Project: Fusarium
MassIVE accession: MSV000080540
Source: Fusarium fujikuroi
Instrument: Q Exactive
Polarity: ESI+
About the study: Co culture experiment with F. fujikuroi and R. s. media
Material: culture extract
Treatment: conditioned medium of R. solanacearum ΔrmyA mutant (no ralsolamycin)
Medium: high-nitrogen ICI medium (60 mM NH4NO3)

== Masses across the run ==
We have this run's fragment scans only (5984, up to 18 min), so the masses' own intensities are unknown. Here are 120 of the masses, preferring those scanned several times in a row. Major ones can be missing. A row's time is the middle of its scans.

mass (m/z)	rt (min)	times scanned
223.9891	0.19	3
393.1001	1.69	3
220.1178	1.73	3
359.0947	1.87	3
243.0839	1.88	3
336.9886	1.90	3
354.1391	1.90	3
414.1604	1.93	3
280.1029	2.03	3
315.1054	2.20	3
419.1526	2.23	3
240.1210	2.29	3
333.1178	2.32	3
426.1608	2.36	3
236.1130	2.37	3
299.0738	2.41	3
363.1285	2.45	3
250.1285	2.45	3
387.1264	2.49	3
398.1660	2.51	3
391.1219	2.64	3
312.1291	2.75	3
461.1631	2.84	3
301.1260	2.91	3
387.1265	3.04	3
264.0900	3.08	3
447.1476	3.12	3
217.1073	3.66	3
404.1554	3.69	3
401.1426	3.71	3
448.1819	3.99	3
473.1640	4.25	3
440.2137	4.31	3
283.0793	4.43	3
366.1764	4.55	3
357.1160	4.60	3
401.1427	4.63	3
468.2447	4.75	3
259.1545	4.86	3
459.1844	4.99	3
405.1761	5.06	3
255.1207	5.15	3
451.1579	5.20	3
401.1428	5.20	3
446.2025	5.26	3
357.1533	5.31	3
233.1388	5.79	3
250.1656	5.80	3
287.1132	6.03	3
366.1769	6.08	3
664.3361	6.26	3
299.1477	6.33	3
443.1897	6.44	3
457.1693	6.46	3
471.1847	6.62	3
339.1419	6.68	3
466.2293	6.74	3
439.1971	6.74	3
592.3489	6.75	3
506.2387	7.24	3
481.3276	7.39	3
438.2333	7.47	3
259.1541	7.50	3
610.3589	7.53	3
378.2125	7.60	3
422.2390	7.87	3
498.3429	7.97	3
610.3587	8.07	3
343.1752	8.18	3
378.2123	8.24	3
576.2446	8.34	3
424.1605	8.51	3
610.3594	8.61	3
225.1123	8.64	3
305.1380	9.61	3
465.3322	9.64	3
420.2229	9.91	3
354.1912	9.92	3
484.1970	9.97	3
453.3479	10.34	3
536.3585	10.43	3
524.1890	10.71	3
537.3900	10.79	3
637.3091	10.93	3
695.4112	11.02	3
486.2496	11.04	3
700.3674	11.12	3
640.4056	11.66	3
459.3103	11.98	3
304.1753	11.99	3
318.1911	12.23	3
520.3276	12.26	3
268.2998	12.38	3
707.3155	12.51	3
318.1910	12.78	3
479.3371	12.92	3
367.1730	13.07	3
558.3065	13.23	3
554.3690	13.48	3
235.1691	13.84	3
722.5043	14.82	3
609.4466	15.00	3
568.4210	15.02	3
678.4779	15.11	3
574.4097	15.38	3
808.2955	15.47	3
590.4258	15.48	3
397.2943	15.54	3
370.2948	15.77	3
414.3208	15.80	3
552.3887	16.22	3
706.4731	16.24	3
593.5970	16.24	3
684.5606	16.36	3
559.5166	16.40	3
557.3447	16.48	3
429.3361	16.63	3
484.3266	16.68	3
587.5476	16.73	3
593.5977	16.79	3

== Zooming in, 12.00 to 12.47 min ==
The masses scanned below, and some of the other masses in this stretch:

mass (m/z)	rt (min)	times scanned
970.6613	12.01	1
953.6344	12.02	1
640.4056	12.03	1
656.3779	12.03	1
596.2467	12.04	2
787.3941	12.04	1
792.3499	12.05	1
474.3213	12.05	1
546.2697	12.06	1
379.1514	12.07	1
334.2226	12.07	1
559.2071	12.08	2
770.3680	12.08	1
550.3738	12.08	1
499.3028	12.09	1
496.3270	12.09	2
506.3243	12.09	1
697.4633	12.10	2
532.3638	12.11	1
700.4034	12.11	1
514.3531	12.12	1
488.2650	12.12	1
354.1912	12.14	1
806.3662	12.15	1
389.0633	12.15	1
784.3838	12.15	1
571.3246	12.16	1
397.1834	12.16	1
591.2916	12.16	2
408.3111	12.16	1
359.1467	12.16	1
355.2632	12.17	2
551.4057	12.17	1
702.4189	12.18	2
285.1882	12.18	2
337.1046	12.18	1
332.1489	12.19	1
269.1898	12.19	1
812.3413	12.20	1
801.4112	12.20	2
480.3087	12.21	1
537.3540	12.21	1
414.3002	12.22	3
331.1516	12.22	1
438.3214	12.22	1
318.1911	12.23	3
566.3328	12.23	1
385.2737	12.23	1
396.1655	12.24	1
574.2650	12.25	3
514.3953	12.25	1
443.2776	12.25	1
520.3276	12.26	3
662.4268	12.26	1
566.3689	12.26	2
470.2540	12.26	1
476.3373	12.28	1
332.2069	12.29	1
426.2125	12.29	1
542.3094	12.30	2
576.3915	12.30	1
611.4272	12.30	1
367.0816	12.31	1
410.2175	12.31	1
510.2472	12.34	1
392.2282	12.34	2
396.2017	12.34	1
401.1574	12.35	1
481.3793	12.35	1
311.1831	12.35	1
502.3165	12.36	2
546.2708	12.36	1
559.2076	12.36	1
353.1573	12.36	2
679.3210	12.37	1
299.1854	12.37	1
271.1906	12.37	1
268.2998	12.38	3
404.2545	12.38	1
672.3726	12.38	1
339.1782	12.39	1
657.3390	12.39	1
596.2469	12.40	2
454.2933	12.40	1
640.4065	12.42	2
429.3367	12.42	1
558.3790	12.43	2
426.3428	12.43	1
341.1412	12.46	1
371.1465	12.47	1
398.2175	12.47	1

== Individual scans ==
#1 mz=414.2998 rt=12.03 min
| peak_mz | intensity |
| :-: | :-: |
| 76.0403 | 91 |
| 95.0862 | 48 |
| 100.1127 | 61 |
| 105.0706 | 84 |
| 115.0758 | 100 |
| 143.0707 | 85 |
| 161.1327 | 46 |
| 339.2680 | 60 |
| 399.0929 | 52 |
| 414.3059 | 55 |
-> Precursor loses C2H5NO2 to 339.2680. Low-mass fragments fit 161.1327 C12H17+, 105.0706 C8H9+, 100.1127 C6H14N+, 95.0862 C7H11+, 76.0403 C2H6NO2+. No formula scored well. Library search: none. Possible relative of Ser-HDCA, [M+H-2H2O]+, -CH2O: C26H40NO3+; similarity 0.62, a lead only.

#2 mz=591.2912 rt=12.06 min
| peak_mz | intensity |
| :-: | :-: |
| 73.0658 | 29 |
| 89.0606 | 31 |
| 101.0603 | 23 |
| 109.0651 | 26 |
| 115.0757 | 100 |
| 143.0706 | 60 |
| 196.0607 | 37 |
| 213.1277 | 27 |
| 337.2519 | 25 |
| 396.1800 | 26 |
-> Low-mass fragments fit 101.0603 C5H9O2+, 89.0606 C4H9O2+, 73.0658 C4H9O+. No formula scored well. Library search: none.

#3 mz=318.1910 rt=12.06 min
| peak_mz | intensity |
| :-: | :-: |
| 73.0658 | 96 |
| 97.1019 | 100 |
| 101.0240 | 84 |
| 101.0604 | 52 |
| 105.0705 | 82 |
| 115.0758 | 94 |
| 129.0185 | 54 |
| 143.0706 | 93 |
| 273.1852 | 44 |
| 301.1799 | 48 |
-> Ion C15H28NO6+, likely [M+NH4]+ of C15H24O6; structure open.
Fragment ions:
73.0658 C4H9O+
97.1019 C7H13+
101.0240 C4H5O3+
101.0604 C5H9O2+
105.0705 C8H9+
115.0758 C6H11O2+
129.0185 C5H5O4+ (loss of C10H23NO2)

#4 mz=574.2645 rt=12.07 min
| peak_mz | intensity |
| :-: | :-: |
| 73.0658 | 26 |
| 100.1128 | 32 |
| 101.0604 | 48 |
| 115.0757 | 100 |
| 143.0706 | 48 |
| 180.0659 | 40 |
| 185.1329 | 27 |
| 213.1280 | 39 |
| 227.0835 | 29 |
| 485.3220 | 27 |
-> Best ion formula, uncertain: C30H40NO10+. A better scan would help confirm this.
Fragment ions:
73.0658 C4H9O+
100.1128 C6H14N+
101.0604 C5H9O2+
115.0757 C6H11O2+
180.0659 C9H10NO3+
185.1329 C14H17+
213.1280 C15H17O+

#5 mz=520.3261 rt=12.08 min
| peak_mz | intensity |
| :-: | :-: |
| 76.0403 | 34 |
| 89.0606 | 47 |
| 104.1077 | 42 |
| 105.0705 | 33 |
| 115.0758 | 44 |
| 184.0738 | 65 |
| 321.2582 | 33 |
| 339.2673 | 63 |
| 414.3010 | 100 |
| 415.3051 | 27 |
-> Low-mass fragments fit 105.0705 C8H9+, 104.1077 C5H14NO+, 89.0606 C4H9O2+, 76.0403 C2H6NO2+. No formula scored well. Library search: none.

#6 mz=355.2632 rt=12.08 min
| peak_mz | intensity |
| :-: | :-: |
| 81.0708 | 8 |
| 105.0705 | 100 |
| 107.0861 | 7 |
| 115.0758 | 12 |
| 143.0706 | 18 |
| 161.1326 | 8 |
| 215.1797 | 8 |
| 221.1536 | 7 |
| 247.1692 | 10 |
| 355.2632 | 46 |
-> Ion formula C24H35O2+; adduct and structure open.
Fragment ions:
81.0708 C6H9+
105.0705 C8H9+
107.0861 C8H11+
115.0758 C6H11O2+
161.1326 C12H17+ (loss of C12H18O2)
215.1797 C16H23+ (loss of C8H12O2)
221.1536 C14H21O2+ (loss of C10H14)
247.1692 C16H23O2+ (loss of C8H12)
355.2632 C24H35O2+ (precursor)

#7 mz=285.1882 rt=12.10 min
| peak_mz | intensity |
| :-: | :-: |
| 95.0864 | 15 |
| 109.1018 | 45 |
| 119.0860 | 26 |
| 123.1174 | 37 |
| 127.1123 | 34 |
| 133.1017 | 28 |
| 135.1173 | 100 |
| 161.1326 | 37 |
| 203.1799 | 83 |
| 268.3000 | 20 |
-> Low-mass fragments fit 135.1173 C10H15+, 123.1174 C9H15+, 109.1018 C8H13+, 95.0864 C7H11+. Formula candidates: C16H29O2S+ 0.24. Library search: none.

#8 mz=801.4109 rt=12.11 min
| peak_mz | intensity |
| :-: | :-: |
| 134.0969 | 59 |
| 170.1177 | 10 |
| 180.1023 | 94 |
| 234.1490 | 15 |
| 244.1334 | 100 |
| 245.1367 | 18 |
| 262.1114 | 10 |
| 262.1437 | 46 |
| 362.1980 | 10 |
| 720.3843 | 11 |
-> Low-mass fragments fit 134.0969 C9H12N+. No formula scored well. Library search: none.

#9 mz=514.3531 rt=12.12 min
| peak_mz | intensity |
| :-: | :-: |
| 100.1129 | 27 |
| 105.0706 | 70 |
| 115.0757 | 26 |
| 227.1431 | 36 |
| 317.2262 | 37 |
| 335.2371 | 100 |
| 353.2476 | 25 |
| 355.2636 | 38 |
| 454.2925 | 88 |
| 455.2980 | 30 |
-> Low-mass fragments fit 105.0706 C8H9+, 100.1129 C6H14N+. No formula scored well. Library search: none.

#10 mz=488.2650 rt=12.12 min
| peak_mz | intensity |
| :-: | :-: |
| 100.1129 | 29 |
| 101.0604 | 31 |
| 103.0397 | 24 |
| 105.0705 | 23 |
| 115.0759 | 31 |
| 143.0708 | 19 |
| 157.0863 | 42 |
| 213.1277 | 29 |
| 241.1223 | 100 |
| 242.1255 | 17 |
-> Ion C27H38NO7+, likely [M+H]+ of C27H37NO7; structure open.
Fragment ions:
100.1129 C6H14N+
101.0604 C5H9O2+
103.0397 C4H7O3+
105.0705 C8H9+
115.0759 C6H11O2+
157.0863 C8H13O3+
213.1277 C15H17O+
241.1223 C16H17O2+

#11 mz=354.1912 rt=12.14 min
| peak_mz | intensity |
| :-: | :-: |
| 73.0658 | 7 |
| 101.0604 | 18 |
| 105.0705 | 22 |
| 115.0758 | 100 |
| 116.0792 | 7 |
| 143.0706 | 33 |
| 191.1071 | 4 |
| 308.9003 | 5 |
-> Ion C18H28NO6+, likely [M+NH4]+ of C18H24O6; structure open.
Fragment ions:
73.0658 C4H9O+
101.0604 C5H9O2+
105.0705 C8H9+
115.0758 C6H11O2+
191.1071 C12H15O2+ (loss of C6H13NO4)

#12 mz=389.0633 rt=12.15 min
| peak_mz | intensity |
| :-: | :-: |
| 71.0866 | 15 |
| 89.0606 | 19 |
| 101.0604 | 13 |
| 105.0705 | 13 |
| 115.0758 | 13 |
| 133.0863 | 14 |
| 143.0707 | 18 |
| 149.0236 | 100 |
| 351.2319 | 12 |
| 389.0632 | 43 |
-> Ion C17H18KO8+, likely [M+K]+ of C17H18O8; structure open. A better scan would help confirm this.
Fragment ions:
71.0866 C5H11+
89.0606 C4H9O2+
101.0604 C5H9O2+
105.0705 C8H9+
115.0758 C6H11O2+
133.0863 C6H13O3+
149.0236 C8H5O3+
389.0632 C17H18KO8+ (precursor)

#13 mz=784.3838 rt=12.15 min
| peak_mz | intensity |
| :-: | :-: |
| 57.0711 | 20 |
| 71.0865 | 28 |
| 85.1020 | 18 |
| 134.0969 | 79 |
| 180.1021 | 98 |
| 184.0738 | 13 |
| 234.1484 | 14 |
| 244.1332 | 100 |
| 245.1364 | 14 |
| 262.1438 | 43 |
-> Low-mass fragments fit 134.0969 C9H12N+, 85.1020 C6H13+, 71.0865 C5H11+, 57.0711 C4H9+. No formula scored well. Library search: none.

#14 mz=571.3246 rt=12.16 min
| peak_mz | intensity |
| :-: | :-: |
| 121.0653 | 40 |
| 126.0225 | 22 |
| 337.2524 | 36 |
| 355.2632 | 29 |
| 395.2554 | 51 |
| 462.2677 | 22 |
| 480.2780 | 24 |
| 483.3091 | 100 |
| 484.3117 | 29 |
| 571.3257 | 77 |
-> Best ion formula, uncertain: C31H48NaO8+. This ion alone may not settle the call.
Fragment ions:
121.0653 C8H9O+
395.2554 C24H36NaO3+ (loss of C7H12O5)
483.3091 C28H44NaO5+ (loss of C3H4O3)
571.3257 C31H48NaO8+ (precursor)

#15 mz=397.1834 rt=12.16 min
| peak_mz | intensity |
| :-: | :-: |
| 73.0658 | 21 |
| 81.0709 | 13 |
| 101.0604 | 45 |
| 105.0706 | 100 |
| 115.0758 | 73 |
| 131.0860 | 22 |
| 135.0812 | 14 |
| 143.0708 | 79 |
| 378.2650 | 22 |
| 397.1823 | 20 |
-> Low-mass fragments fit 131.0860 C10H11+, 105.0706 C8H9+, 101.0604 C5H9O2+, 81.0709 C6H9+, 73.0658 C4H9O+. Formula candidates: C20H29O8+ 0.10. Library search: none.

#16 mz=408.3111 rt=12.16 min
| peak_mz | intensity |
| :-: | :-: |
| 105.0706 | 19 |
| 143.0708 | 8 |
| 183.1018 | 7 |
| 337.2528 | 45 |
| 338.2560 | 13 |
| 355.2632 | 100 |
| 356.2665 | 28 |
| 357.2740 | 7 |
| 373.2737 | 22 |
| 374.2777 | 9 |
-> Tentatively 3a,7k-chenodeoxy-cholic-acid, CC(CCC(=O)O)C1CCC2C3C(=O)CC4CC(O)CCC4(C)C3CCC12C (C24H38O4, [M+NH4]+).
Fragment ions:
105.0706 C8H9+
183.1018 C10H15O3+
337.2528 C24H33O+
355.2632 C24H35O2+ (loss of 2 H2O + NH3)
373.2737 C24H37O3+ (loss of H2O + NH3)
Possible structures for C24H38O4 [M+NH4]+ (probability):
58% 3a,7k-chenodeoxy-cholic-acid, CC(CCC(=O)O)C1CCC2C3C(=O)CC4CC(O)CCC4(C)C3CCC12C
17% 12alpha-hydroxy-3-oxo-5beta-cholan-24-oate, CC(CCC(=O)O)C1CCC2C3CCC4CC(=O)CCC4(C)C3CC(O)C12C
5% CC(CCC(=O)O)C1CCC2C3CC(=O)C4CC(O)CCC4(C)C3CCC12C
20% none of these

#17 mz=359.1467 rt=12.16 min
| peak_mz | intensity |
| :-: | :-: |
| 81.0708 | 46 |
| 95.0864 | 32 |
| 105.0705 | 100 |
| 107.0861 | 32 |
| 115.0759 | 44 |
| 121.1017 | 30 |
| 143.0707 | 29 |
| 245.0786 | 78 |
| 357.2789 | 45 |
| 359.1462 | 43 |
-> Appears at about the same time as scan 11, and together they fit one molecule, C18H24O6, as [M+NH4]+ there and [M+Na]+ here. So this ion is probably C18H24NaO6+.
Fragment ions:
81.0708 C6H9+
95.0864 C7H11+
105.0705 C8H9+
107.0861 C8H11+
115.0759 C6H11O2+
121.1017 C9H13+
245.0786 C12H14NaO4+ (loss of C6H10O2)
359.1462 C18H24NaO6+ (precursor)

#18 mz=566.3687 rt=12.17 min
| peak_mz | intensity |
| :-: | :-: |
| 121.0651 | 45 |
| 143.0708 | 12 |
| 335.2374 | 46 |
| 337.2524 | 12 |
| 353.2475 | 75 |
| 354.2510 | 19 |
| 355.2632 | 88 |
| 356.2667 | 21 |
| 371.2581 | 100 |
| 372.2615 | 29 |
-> Ion C31H52NO8+, likely [M+NH4]+ of C31H48O8; structure open.
Fragment ions:
121.0651 C8H9O+
355.2632 C24H35O2+
371.2581 C24H35O3+ (loss of C7H17NO5)
Possible structures for C31H48O8 [M+NH4]+ (probability):
16% CC(CCC(=O)O)C1CCC2C3C(=O)CC4CC(OC(=O)CCCCCC(=O)O)CCC4(C)C3CC(O)C12C (in silico)
4% CC(=O)OC1CC2CC(=O)CC(O)C2(C)C2CC(OC(C)=O)C3(C)C(C(C)CCC(=O)OC(C)C)CCC3C12
80% none of these

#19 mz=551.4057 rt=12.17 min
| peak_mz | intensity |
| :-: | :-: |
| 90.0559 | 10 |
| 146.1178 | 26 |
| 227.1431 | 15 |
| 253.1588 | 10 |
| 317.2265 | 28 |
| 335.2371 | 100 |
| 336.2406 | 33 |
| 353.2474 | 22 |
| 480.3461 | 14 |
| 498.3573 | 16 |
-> Low-mass fragments fit 90.0559 C3H8NO2+. No formula scored well. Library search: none.

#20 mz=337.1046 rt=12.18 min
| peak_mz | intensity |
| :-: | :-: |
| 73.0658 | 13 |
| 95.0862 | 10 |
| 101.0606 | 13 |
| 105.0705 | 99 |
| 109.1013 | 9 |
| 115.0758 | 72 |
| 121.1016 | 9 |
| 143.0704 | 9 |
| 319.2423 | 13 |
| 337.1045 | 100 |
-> Best ion formula, uncertain: C18H18NaO5+.
Fragment ions:
73.0658 C4H9O+
95.0862 C7H11+
101.0606 C5H9O2+
105.0705 C8H9+
109.1013 C8H13+
115.0758 C6H11O2+
121.1016 C9H13+
337.1045 C18H18NaO5+ (precursor)

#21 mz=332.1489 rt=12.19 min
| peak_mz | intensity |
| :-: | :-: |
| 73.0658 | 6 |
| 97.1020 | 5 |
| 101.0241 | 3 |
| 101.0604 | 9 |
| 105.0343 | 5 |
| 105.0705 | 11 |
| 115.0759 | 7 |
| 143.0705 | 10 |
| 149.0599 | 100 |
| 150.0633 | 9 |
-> C18H18O5, seen as [M+NH4]+; assigned to Diethylene glycol dibenzoate, O=C(OCCOCCOC(=O)c1ccccc1)c1ccccc1.
Fragment ions:
73.0658 C4H9O+
97.1020 C7H13+
101.0604 C5H9O2+
105.0343 C7H5O+ benzoyl
105.0705 C8H9+
115.0759 C6H11O2+
149.0599 C9H9O2+ (piece *CCOC(=O)c1ccccc1)
Possible structures for C18H18O5 [M+NH4]+ (probability):
90% Diethylene glycol dibenzoate, O=C(OCCOCCOC(=O)c1ccccc1)c1ccccc1
10% none of these

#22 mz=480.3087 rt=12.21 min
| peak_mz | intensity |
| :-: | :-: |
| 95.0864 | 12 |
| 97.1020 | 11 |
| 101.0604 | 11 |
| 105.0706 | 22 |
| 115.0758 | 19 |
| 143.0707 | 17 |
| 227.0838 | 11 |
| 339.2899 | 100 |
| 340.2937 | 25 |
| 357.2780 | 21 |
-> Lipid: LPE 18:1 (C23H46NO7P, [M+H]+). The chain is known only by its carbons and double bonds.
Fragment ions:
95.0864 C7H11+
97.1020 C7H13+
101.0604 C5H9O2+
105.0706 C8H9+
115.0758 C6H11O2+
227.0838 C11H16O3P+
339.2899 C21H39O3+ (loss of C2H8NO4P)

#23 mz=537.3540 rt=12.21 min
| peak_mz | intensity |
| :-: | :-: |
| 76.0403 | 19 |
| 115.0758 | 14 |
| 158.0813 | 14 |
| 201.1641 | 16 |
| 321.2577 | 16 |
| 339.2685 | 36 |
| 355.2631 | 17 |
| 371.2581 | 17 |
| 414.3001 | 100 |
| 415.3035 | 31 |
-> Likely CC(CCC(=O)NCC(=O)O)C1CCC2C3C(O)CC4CC(NC(CO)C(=O)O)CCC4(C)C3CCC12C or a close isomer (C29H48N2O7, [M+H]+).
Fragment ions:
76.0403 C2H6NO2+
115.0758 C6H11O2+
158.0813 C7H12NO3+
201.1641 C15H21+
339.2685 C24H35O+ (loss of C5H14N2O6)
355.2631 C24H35O2+ (loss of C5H14N2O5)
371.2581 C24H35O3+ (loss of C5H14N2O4)
414.3001 C26H40NO3+ (loss of C3H9NO4)

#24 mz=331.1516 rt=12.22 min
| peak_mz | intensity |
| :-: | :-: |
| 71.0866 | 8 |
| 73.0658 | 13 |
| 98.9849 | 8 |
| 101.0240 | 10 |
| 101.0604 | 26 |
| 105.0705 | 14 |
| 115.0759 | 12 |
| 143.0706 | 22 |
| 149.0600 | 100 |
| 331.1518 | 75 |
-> Best ion formula, uncertain: C17H24NaO5+.
Fragment ions:
71.0866 C5H11+
73.0658 C4H9O+
101.0240 C4H5O3+
101.0604 C5H9O2+
105.0705 C8H9+
115.0759 C6H11O2+
149.0600 C9H9O2+ (loss of C8H15NaO3)
331.1518 C17H24NaO5+ (precursor)

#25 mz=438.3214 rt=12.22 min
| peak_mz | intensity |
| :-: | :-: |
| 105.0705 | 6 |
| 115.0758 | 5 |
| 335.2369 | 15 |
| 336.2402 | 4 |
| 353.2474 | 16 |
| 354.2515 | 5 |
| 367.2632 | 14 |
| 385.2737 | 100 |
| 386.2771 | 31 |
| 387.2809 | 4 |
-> Tentatively COC(=O)CCC(C)C1CCC2C3C(O)CC4CC(=O)CCC4(C)C3CC(O)C12C (C25H40O5, [M+NH4]+).
Fragment ions:
105.0705 C8H9+
115.0758 C6H11O2+
335.2369 C24H31O+
353.2474 C24H33O2+
367.2632 C25H35O2+
385.2737 C25H37O3+ (loss of 2 H2O + NH3)
Possible structures for C25H40O5 [M+NH4]+ (probability):
53% COC(=O)CCC(C)C1CCC2C3C(O)CC4CC(=O)CCC4(C)C3CC(O)C12C
47% none of these

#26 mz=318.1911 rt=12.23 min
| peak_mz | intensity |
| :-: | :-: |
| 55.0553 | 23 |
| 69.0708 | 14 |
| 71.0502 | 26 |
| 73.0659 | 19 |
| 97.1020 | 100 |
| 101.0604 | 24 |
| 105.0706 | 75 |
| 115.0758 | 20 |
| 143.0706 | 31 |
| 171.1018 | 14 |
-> Ion C15H28NO6+, likely [M+NH4]+ of C15H24O6; structure open.
Fragment ions:
55.0553 C4H7+
69.0708 C5H9+
71.0502 C4H7O+
73.0659 C4H9O+
97.1020 C7H13+
101.0604 C5H9O2+
105.0706 C8H9+
115.0758 C6H11O2+
171.1018 C9H15O3+ (loss of C6H13NO3)

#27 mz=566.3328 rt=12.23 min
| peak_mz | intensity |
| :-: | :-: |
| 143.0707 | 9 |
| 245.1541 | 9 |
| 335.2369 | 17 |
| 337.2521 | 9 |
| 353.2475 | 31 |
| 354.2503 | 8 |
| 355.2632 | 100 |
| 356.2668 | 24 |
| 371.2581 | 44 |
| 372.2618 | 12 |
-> Ion formula C30H48NO9+; adduct and structure open.
Fragment ions:
245.1541 C16H21O2+
337.2521 C24H33O+
353.2475 C24H33O2+
355.2632 C24H35O2+
371.2581 C24H35O3+ (loss of C6H13NO6)

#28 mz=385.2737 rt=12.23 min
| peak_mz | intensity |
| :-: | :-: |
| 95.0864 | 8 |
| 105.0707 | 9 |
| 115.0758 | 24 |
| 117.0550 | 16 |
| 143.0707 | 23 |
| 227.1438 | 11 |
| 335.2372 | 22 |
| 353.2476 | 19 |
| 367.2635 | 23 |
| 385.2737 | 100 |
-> Ion formula C25H37O3+; adduct and structure open.
Fragment ions:
95.0864 C7H11+
105.0707 C8H9+
115.0758 C6H11O2+
117.0550 C5H9O3+
227.1438 C16H19O+ (loss of C9H18O2)
335.2372 C24H31O+
353.2476 C24H33O2+ (loss of CH4O)
367.2635 C25H35O2+ (loss of H2O)
385.2737 C25H37O3+ (precursor)

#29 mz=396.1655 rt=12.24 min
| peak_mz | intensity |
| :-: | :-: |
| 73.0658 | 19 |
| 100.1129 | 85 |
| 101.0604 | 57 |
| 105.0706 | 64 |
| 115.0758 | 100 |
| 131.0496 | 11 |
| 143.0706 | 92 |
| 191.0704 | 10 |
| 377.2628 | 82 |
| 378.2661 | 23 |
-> Low-mass fragments fit 105.0706 C8H9+, 101.0604 C5H9O2+, 100.1129 C6H14N+, 73.0658 C4H9O+. Formula candidates: C19H26NO8+ 0.39. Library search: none.

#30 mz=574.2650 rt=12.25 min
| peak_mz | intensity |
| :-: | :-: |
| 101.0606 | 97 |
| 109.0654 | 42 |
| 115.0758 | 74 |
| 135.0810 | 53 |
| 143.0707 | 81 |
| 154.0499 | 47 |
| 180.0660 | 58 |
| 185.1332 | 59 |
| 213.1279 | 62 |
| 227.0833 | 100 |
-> Ion C30H40NO10+, likely [M+H]+ of C30H39NO10; structure open. A better scan would help confirm this.
Fragment ions:
101.0606 C5H9O2+
109.0654 C7H9O+
115.0758 C6H11O2+
135.0810 C9H11O+
154.0499 C7H8NO3+
180.0660 C9H10NO3+
185.1332 C14H17+
213.1279 C15H17O+

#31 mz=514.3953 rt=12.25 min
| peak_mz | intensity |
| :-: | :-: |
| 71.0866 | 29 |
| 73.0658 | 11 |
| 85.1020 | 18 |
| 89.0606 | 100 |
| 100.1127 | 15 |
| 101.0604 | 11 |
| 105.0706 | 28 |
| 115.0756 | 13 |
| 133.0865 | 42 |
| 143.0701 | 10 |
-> Ion C25H56NO9+, likely [M+NH4]+ of C25H52O9; structure open.
Fragment ions:
71.0866 C5H11+
73.0658 C4H9O+
85.1020 C6H13+
89.0606 C4H9O2+
101.0604 C5H9O2+
105.0706 C8H9+
115.0756 C6H11O2+
133.0865 C6H13O3+
Possible structures for C25H52O9 [M+NH4]+ (probability):
46% CCCCCCCCCOCCOCCOCCOCCOCCOCCOCCOCCO
3% CC(C)CCCCCCOCCOCCOCCOCCOCCOCCOCCOCCO (in silico)
51% none of these

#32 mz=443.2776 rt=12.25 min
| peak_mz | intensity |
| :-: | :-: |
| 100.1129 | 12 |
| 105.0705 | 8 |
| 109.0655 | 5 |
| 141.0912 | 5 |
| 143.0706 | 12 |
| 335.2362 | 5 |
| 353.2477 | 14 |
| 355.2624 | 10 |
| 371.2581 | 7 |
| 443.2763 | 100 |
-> Appears at about the same time as scan 25, and together they fit one molecule, C25H40O5, as [M+NH4]+ there and [M+Na]+ here. So this ion is probably C25H40NaO5+.
Fragment ions:
105.0705 C8H9+
109.0655 C7H9O+
141.0912 C8H13O2+
443.2763 C25H40NaO5+ (precursor)

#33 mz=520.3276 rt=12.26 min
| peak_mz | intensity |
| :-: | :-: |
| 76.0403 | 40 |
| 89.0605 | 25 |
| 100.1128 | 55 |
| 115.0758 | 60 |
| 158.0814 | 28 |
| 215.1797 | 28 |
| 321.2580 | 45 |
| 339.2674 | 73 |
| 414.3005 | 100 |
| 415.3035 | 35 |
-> Ion C29H46NO7+, likely [M+H]+ of C29H45NO7; structure open. Class: Steroids and steroid derivatives.
Fragment ions:
76.0403 C2H6NO2+
100.1128 C6H14N+
115.0758 C6H11O2+
158.0814 C7H12NO3+
215.1797 C16H23+
321.2580 C24H33+ (loss of C5H13NO7)
339.2674 C24H35O+ (loss of C5H11NO6)
414.3005 C26H40NO3+ (loss of C3H6O4)

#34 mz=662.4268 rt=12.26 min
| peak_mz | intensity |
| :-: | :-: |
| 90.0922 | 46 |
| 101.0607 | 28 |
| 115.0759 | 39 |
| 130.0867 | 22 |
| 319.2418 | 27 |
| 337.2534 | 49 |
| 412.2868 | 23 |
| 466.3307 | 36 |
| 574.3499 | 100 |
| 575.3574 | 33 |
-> Formula candidates: C37H60NO9+ 0.80. Assuming C37H60NO9+: assigned product ions: 575.3574 C33H51O8+, 412.2868 C26H38NO3+, 337.2534 C24H33O+, 319.2418 C24H31+, 130.0867 C6H12NO2+, 115.0759 C6H11O2+, 101.0607 C5H9O2+, 90.0922 C4H12NO+. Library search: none.

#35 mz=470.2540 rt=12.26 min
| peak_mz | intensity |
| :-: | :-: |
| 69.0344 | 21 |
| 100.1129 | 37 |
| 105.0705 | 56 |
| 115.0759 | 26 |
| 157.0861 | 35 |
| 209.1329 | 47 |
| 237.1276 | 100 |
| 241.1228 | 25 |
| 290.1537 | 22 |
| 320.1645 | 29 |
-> Best ion formula, uncertain: C27H36NO6+. This spectrum alone may not be enough to confirm it.
Fragment ions:
69.0344 C4H5O+
100.1129 C6H14N+
105.0705 C8H9+
115.0759 C6H11O2+
157.0861 C8H13O3+
209.1329 C16H17+
237.1276 C17H17O+
241.1228 C16H17O2+
290.1537 C20H20NO+ (loss of C7H16O5)
320.1645 C21H22NO2+ (loss of C6H14O4)

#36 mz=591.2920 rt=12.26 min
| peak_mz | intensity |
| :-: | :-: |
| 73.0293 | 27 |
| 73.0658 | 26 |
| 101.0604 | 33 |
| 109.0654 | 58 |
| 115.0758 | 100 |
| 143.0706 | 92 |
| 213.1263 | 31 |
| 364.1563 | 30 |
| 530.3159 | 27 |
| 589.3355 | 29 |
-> Best ion formula, uncertain: C30H43N2O10+. This ion alone may not settle the call.
Fragment ions:
73.0293 C3H5O2+
73.0658 C4H9O+
101.0604 C5H9O2+
109.0654 C7H9O+
115.0758 C6H11O2+

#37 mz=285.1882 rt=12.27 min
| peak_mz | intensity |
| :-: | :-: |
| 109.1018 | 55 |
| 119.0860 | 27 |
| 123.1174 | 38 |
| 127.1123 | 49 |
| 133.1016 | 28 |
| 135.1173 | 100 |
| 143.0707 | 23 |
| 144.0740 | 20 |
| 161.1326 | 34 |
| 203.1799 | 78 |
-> Low-mass fragments fit 135.1173 C10H15+, 123.1174 C9H15+, 109.1018 C8H13+. Formula candidates: C16H29O2S+ 0.18. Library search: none.

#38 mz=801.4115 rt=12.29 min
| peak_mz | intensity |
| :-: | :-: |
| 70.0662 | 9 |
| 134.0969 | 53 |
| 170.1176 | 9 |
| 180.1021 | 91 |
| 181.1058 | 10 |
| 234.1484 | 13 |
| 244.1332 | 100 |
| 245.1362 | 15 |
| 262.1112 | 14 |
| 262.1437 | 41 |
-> Low-mass fragments fit 134.0969 C9H12N+, 70.0662 C4H8N+. No formula scored well. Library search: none.

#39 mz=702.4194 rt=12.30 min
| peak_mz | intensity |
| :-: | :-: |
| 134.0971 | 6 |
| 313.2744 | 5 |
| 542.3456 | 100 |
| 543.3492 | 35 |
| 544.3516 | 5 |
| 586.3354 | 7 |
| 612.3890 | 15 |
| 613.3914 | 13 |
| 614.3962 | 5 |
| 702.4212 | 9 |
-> Low-mass fragments fit 134.0971 C9H12N+. Formula candidates: C37H61NNaO10+ 0.23. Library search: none.

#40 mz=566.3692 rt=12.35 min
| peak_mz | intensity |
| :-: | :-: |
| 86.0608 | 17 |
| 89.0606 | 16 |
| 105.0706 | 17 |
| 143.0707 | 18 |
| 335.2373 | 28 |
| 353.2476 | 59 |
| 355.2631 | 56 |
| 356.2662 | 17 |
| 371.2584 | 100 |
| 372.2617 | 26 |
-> Ion C31H52NO8+, likely [M+NH4]+ of C31H48O8; structure open.
Fragment ions:
105.0706 C8H9+
355.2631 C24H35O2+
371.2584 C24H35O3+ (loss of C7H17NO5)
Possible structures for C31H48O8 [M+NH4]+ (probability):
16% CC(CCC(=O)O)C1CCC2C3C(=O)CC4CC(OC(=O)CCCCCC(=O)O)CCC4(C)C3CC(O)C12C (in silico)
4% CC(=O)OC1CC2CC(=O)CC(O)C2(C)C2CC(OC(C)=O)C3(C)C(C(C)CCC(=O)OC(C)C)CCC3C12
80% none of these

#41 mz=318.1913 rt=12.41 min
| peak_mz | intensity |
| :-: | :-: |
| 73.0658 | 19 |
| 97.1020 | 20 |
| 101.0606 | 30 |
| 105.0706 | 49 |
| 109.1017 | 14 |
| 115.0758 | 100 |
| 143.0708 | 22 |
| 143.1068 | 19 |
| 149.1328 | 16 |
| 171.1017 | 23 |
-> Ion C15H28NO6+, likely [M+NH4]+ of C15H24O6; structure open.
Fragment ions:
73.0658 C4H9O+
97.1020 C7H13+
101.0606 C5H9O2+
105.0706 C8H9+
109.1017 C8H13+
115.0758 C6H11O2+
143.1068 C8H15O2+ (loss of C7H13NO4)
149.1328 C11H17+ (loss of C4H11NO6)
171.1017 C9H15O3+ (loss of C6H13NO3)

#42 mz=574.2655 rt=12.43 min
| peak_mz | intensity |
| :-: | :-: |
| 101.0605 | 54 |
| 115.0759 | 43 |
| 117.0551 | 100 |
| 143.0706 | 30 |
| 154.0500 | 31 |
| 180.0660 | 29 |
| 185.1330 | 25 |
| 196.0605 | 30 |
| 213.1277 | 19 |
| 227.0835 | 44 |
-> Ion C30H40NO10+, likely [M+H]+ of C30H39NO10; structure open. A better scan would help confirm this.
Fragment ions:
101.0605 C5H9O2+
115.0759 C6H11O2+
117.0551 C5H9O3+
154.0500 C7H8NO3+
180.0660 C9H10NO3+
185.1330 C14H17+
196.0605 C9H10NO4+
213.1277 C15H17O+

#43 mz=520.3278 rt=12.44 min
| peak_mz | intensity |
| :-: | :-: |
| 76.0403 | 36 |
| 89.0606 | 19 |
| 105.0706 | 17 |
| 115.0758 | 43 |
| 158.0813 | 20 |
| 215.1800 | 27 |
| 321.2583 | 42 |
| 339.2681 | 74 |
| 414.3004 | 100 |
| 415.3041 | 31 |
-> Ion C29H46NO7+, likely [M+H]+ of C29H45NO7; structure open.
Fragment ions:
76.0403 C2H6NO2+
105.0706 C8H9+
115.0758 C6H11O2+
158.0813 C7H12NO3+
215.1800 C16H23+
321.2583 C24H33+ (loss of C5H13NO7)
339.2681 C24H35O+ (loss of C5H11NO6)
414.3004 C26H40NO3+ (loss of C3H6O4)
Possible structures for C29H45NO7 [M+H]+ (probability):
10% CC(=O)C(=O)OC1CCC2(C)C(CCC3C2CC(O)C2(C)C(C(C)CCC(=O)NCC(=O)O)CCC32)C1 (in silico)
90% none of these

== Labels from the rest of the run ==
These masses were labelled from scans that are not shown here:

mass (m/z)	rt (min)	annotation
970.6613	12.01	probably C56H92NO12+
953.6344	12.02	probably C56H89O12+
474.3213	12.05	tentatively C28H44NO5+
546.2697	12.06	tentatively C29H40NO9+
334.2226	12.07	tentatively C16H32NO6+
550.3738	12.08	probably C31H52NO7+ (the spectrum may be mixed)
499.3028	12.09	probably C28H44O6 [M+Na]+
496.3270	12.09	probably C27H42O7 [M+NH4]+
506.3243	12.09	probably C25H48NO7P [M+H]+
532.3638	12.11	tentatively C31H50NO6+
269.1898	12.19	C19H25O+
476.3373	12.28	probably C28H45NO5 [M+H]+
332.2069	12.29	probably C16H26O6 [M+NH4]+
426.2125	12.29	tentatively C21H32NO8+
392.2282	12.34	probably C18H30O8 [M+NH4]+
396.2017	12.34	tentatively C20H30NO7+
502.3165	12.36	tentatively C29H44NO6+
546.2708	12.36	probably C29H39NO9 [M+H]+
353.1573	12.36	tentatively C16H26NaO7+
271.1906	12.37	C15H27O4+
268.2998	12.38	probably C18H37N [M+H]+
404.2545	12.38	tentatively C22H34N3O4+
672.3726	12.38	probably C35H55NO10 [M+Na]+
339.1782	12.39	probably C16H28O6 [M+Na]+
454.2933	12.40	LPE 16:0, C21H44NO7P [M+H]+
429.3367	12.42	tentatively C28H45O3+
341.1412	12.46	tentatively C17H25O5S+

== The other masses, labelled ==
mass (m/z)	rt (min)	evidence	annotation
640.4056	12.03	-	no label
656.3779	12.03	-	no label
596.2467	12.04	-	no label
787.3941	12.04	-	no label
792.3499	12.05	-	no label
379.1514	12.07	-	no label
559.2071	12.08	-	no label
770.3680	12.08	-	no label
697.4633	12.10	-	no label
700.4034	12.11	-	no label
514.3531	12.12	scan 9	no label
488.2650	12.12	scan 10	probably C27H37NO7 [M+H]+
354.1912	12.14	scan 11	probably C18H24O6 [M+NH4]+
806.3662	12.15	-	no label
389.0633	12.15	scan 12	probably C17H18O8 [M+K]+
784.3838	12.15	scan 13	no label
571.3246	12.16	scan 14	tentatively C31H48NaO8+
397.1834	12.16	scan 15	no label
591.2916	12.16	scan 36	tentatively C30H43N2O10+
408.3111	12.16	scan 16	tentatively 3a,7k-chenodeoxy-cholic-acid, C24H38O4 [M+NH4]+
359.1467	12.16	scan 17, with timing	probably [M+Na]+ of the molecule that gives 354.1912 (C18H24O6)
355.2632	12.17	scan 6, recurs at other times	C24H35O2+ (perhaps background, or a peak's tail)
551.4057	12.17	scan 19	no label
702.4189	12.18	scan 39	no label
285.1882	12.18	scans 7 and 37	no label
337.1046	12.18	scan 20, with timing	probably [M+Na]+ of the molecule that gives 332.1489 (Diethylene glycol dibenzoate), usually a lab contaminant
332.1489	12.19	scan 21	Diethylene glycol dibenzoate, C18H18O5 [M+NH4]+, usually a lab contaminant
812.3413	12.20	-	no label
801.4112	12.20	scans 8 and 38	no label
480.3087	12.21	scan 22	LPE 18:1, C23H46NO7P [M+H]+
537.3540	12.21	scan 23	likely CC(CCC(=O)NCC(=O)O)C1CCC2C3C(O)CC4CC(NC(CO)C(=O)O)CCC4(C)C3CCC12C or an isomer, C29H48N2O7 [M+H]+
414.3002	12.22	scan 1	no label
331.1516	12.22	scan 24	tentatively C17H24NaO5+
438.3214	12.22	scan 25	tentatively COC(=O)CCC(C)C1CCC2C3C(O)CC4CC(=O)CCC4(C)C3CC(O)C12C, C25H40O5 [M+NH4]+
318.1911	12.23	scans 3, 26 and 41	probably C15H24O6 [M+NH4]+
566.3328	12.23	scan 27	C30H48NO9+
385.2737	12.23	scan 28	C25H37O3+
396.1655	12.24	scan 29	no label
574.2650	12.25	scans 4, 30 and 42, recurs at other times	probably C30H39NO10 [M+H]+ (perhaps background, or a peak's tail)
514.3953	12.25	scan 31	probably C25H52O9 [M+NH4]+
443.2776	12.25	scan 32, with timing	probably [M+Na]+ of the molecule that gives 438.3214 (C25H40O5)
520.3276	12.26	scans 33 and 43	probably C29H45NO7 [M+H]+
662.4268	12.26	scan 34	no label
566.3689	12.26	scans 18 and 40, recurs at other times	probably C31H48O8 [M+NH4]+ (perhaps background, or a peak's tail)
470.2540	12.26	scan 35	tentatively C27H36NO6+
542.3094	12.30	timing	probably [M+Na]+ of the molecule that gives 520.3276 (C29H45NO7)
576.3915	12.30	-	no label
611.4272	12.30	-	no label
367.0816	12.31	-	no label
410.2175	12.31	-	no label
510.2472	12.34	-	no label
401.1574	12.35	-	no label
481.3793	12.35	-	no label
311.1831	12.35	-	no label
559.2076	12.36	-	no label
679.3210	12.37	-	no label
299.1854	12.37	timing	probably [M+H-H2O]+ of the molecule that gives 339.1782 (C16H28O6)
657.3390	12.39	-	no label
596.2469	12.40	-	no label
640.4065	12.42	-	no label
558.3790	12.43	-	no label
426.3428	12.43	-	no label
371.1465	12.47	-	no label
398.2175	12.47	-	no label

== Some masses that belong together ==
- At 12.14 min, 2 masses probably come from one molecule, C18H24O6: 354.1912 [M+NH4]+ and 359.1467 [M+Na]+.
- At 12.19 min, 2 masses probably come from one molecule, Diethylene glycol dibenzoate (C18H18O5), usually a lab contaminant: 332.1489 [M+NH4]+ and 337.1046 [M+Na]+.
- At 12.22 min, 2 masses probably come from one molecule, tentatively COC(=O)CCC(C)C1CCC2C3C(O)CC4CC(=O)CCC4(C)C3CC(O)C12C (C25H40O5): 438.3214 [M+NH4]+ and 443.2776 [M+Na]+.
- At 12.26 min, 2 masses probably come from one molecule, C29H45NO7: 520.3276 [M+H]+ and 542.3094 [M+Na]+.
- At 12.39 min, 2 masses probably come from one molecule, C16H28O6: 339.1782 [M+Na]+ and 299.1854 [M+H-H2O]+.